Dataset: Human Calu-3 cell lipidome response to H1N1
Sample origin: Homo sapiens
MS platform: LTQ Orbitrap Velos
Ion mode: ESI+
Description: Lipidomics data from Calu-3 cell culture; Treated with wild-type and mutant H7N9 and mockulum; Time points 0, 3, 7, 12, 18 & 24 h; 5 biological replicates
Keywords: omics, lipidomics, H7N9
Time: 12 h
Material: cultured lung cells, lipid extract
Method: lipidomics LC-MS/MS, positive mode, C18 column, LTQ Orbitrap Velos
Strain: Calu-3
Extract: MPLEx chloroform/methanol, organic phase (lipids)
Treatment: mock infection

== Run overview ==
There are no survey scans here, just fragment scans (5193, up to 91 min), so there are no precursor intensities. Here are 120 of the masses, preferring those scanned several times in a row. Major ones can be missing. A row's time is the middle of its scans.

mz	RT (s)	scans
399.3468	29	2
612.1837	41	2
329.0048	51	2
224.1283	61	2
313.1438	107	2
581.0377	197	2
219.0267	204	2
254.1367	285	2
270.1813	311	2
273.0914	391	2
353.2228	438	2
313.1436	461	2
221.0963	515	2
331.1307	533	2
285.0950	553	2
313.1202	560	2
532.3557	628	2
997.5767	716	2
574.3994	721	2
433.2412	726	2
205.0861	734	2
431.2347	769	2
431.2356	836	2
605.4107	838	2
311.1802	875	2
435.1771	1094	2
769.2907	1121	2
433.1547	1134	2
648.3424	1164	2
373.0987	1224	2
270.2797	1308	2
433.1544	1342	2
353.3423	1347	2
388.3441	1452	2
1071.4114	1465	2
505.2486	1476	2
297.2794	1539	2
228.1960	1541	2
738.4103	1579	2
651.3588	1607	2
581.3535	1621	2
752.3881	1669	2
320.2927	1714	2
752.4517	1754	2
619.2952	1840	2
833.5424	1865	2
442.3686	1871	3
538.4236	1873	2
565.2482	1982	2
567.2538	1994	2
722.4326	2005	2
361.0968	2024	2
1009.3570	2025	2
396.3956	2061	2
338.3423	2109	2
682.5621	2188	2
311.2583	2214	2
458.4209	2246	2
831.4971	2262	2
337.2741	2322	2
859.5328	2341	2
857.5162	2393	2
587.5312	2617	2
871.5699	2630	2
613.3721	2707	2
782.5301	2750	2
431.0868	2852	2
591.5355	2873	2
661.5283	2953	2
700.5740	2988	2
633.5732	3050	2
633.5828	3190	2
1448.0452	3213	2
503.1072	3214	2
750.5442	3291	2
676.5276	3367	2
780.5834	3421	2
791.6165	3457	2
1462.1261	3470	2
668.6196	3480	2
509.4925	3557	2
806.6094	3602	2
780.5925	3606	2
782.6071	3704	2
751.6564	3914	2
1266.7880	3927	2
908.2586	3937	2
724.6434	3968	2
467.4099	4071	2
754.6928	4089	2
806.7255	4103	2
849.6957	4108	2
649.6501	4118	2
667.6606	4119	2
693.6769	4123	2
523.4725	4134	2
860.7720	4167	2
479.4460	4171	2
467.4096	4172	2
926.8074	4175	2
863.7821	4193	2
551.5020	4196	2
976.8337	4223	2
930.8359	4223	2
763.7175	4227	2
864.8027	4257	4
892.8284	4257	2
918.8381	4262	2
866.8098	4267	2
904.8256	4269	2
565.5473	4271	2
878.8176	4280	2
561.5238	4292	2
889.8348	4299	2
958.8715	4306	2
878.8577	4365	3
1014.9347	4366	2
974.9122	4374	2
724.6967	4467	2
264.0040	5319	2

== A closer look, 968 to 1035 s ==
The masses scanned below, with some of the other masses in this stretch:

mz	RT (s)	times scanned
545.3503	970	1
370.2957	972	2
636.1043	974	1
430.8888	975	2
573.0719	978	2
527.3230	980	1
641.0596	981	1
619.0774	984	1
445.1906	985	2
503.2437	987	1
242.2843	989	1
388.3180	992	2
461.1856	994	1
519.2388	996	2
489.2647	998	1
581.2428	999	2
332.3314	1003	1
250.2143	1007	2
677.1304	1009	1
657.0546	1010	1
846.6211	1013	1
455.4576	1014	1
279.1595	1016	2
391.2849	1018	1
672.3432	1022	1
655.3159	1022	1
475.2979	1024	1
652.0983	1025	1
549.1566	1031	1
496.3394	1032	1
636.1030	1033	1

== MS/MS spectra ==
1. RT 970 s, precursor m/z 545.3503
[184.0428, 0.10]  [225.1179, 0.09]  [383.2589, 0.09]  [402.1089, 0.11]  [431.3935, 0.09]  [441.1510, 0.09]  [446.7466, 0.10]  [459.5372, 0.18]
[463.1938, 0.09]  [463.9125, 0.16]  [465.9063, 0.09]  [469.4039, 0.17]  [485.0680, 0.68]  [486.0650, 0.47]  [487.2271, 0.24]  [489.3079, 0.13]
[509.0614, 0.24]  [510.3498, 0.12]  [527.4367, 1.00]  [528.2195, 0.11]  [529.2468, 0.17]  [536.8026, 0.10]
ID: Tentative composition C31H50N2O4P+. This ion alone may not settle the call. Much of the strong signal is not assigned to this ion.

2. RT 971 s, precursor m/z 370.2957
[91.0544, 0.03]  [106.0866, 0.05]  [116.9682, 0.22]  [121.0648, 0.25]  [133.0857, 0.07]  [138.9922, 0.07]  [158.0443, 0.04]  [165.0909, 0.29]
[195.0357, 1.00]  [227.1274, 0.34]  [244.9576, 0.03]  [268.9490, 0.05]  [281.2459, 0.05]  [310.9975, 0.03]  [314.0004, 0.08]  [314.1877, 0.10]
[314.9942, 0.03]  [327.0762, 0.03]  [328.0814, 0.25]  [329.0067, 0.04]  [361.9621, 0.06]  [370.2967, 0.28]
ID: Tentative composition C21H40NO4+. This scan alone may not settle the call.

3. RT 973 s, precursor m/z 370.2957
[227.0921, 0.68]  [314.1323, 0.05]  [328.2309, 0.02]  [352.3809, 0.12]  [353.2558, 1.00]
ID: Tentative composition C21H40NO4+.

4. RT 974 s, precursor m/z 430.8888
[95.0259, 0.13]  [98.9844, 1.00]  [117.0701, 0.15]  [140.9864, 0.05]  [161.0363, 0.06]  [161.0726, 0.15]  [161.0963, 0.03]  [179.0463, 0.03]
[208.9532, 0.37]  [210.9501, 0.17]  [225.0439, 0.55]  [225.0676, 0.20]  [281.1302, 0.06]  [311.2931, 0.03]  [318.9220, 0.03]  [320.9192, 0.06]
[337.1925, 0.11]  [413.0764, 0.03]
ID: Likely inorganic or metal-containing ion. This scan alone may not settle the call.

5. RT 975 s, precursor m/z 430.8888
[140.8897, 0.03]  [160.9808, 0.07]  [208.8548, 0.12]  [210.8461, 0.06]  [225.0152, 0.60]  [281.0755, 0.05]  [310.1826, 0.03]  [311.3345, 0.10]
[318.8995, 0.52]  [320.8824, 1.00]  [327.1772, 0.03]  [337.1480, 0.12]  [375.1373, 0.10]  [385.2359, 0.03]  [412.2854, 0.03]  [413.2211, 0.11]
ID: Likely inorganic or metal-containing ion. This scan alone may not settle the call.

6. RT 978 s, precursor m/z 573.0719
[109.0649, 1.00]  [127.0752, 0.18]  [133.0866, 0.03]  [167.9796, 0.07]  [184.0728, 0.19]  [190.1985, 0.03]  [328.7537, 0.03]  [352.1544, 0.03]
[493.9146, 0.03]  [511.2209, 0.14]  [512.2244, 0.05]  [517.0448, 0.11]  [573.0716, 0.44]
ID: Formula candidates: C22H21O18+ 0.72. The first would be C22H20O18 as [M+H]+. Assuming C22H21O18+: fragments: 517.0448 C19H17O17+, 127.0752 C7H11O2+, 109.0649 C7H9O+.

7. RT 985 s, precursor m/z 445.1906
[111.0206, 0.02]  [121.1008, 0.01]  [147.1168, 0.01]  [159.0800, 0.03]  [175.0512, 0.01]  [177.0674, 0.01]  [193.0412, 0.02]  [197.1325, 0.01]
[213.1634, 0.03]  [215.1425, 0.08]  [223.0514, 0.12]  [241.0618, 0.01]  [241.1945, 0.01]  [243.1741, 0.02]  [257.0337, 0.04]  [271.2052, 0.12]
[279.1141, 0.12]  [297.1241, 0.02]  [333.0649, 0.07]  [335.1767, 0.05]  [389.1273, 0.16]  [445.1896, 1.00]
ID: Formula candidates: C21H35O6P2+ 0.22. Losses from the precursor: C4H8 to 389.1273. Small ions: 147.1168 C11H15+, 121.1008 C9H13+.

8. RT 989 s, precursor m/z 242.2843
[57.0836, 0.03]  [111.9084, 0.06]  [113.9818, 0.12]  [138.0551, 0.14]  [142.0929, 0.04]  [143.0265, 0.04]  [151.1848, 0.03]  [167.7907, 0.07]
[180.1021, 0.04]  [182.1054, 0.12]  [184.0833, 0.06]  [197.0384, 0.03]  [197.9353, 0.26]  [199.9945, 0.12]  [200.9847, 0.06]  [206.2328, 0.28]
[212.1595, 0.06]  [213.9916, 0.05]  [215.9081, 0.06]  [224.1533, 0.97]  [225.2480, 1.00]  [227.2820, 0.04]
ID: The ion is C16H36N+. Much of the strong signal is not assigned to this ion.

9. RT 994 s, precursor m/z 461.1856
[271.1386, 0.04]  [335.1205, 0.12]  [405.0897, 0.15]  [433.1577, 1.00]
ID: Tentative composition C21H35O7P2+. This ion alone may not settle the call.

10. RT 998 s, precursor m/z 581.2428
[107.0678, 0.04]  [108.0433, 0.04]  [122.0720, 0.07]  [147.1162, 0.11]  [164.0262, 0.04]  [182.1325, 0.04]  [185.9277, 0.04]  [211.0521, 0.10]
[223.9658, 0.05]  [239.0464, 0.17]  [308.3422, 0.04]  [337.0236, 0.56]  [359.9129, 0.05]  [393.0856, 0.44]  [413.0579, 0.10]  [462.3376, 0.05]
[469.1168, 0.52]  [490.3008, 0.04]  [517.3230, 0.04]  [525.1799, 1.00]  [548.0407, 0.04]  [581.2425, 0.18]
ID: Losses from the precursor: C4H8 to 525.1799. Small ions: 147.1162 C11H15+.

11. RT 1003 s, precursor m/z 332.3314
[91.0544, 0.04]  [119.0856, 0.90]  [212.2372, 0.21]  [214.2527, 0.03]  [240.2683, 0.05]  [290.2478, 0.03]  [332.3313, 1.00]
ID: The ion is C23H42N+.
Peaks:
  332.3313 = precursor
  240.2683 = C16H34N+ (C7H8 lost)
  212.2372 = C14H30N+
  119.0856 = C9H11+
  91.0544 = C7H7+

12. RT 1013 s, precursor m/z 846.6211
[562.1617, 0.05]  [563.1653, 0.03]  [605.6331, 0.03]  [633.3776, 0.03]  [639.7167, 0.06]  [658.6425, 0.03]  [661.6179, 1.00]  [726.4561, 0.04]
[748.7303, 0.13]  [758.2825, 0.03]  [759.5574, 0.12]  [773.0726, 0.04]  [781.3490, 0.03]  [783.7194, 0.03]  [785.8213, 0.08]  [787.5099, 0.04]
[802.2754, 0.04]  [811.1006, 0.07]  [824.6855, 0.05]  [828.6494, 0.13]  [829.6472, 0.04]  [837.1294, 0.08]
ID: Level 3: PS 40:1 | C46H88NO10P | [M+H]+.

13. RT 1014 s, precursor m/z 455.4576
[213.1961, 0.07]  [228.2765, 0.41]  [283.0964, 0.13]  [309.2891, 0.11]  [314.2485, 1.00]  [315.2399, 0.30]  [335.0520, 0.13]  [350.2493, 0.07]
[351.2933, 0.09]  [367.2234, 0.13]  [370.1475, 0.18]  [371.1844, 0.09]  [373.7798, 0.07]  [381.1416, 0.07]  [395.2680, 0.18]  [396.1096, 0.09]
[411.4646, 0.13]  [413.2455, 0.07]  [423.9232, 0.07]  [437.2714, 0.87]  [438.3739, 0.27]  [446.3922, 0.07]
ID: Tentative composition C28H59N2O2+. This scan alone may not settle the call. Much of the strong signal is not assigned to this ion.

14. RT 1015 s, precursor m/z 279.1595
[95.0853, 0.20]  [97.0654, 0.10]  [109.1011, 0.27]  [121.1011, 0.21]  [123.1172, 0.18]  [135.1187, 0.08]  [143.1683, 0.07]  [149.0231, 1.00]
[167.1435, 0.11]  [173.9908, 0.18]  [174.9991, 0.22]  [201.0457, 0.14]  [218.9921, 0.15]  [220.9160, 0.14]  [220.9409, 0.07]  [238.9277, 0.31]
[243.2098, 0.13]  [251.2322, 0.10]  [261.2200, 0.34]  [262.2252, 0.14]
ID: Ion C16H23O4+, likely [M+H]+ of C16H22O4; structure open.
Peaks:
  167.1435 = C11H19O+
  149.0231 = C8H5O3+
  123.1172 = C9H15+
  121.1011 = C9H13+
  109.1011 = C8H13+
  97.0654 = C6H9O+
  95.0853 = C7H11+

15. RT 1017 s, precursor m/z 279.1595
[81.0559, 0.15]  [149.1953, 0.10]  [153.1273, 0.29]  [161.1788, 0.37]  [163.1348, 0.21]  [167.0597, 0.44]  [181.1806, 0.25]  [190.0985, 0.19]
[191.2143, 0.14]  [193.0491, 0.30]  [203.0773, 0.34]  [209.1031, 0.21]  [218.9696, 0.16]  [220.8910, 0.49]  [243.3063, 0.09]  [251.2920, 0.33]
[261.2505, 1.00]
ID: The ion is C16H23O4+. This scan alone may not settle the call.

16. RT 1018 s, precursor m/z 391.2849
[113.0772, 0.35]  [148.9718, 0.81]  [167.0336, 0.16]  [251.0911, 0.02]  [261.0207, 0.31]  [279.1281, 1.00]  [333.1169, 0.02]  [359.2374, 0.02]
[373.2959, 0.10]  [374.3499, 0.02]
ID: Tentative composition C24H39O4+. Much of the strong signal is not assigned to this ion.

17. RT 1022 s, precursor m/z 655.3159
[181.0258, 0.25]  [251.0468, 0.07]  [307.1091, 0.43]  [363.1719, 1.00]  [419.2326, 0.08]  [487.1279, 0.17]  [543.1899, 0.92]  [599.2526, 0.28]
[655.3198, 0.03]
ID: Formula candidates: C40H44N2NaO5+ 0.51. The first would be C40H44N2O5 as [M+Na]+. Assuming C40H44N2NaO5+: peaks explained: 599.2526 C36H36N2NaO5+, 543.1899 C32H28N2NaO5+, 487.1279 C28H20N2NaO5+, 181.0258 C10H6NaO2+. Losses from the precursor: C4H8 to 599.2526.

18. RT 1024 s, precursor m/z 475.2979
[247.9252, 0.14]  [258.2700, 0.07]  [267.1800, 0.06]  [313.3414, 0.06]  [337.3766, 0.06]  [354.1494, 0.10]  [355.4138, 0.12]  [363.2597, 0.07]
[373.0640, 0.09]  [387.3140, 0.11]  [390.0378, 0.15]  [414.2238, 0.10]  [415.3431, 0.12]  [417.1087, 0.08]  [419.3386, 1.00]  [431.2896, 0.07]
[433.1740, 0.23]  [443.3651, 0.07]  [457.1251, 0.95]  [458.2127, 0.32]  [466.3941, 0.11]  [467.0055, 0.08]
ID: Tentative composition C28H44O4P+. This scan alone may not settle the call. Much of the strong signal is not assigned to this ion.

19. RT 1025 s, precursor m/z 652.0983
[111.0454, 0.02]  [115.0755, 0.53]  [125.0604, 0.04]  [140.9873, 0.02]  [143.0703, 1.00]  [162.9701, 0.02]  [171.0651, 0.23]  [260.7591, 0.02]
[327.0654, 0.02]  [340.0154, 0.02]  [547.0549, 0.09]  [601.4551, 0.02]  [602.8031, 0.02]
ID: Small ions: 143.0703 C7H11O3+, 115.0755 C6H11O2+.

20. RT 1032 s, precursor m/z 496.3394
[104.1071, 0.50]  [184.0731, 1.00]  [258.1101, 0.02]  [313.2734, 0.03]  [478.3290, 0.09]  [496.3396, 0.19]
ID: Lipid: LPC 16:0 (C24H50NO7P, [M+H]+).
Peaks:
  496.3396 = precursor
  478.3290 = C24H49NO6P+ (H2O lost)
  184.0731 = C5H15NO4P+
  104.1071 = C5H14NO+

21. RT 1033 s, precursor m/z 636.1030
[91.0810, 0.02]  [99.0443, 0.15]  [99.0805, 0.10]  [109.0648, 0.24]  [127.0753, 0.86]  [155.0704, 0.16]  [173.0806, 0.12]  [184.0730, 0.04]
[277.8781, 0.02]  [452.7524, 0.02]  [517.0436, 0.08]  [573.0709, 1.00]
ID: Formula candidates: C16H31NO23P+ 0.09; C21H27NNaO20+ 0.09. Small ions: 155.0704 C8H11O3+, 109.0648 C7H9O+, 99.0805 C6H11O+, 99.0443 C5H7O2+.

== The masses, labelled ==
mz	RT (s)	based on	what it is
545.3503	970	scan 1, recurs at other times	tentatively C31H50N2O4P+ (the spectrum may be mixed) (perhaps background, or a peak's tail)
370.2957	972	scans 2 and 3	tentatively C21H40NO4+
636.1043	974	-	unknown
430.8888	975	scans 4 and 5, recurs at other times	probably an inorganic or metal-containing ion (perhaps background, or a peak's tail)
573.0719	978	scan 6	unknown
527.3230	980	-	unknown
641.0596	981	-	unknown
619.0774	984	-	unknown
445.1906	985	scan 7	unknown
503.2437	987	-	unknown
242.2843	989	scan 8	probably C16H36N+ (the spectrum may be mixed)
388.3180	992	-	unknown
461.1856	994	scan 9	tentatively C21H35O7P2+
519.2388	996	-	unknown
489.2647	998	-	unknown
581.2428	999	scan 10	unknown
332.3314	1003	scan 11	C23H42N+
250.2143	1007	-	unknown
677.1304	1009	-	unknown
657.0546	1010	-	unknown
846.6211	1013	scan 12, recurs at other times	PS 40:1, C46H88NO10P [M+H]+ (perhaps background, or a peak's tail)
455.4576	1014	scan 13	tentatively C28H59N2O2+ (the spectrum may be mixed)
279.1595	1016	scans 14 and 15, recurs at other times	probably C16H22O4 [M+H]+ (perhaps background, or a peak's tail)
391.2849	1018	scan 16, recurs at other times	tentatively C24H39O4+ (the spectrum may be mixed) (perhaps background, or a peak's tail)
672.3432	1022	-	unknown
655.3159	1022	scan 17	unknown
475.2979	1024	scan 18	tentatively C28H44O4P+ (the spectrum may be mixed)
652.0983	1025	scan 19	unknown
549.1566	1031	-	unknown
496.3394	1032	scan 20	LPC 16:0, C24H50NO7P [M+H]+
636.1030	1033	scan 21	unknown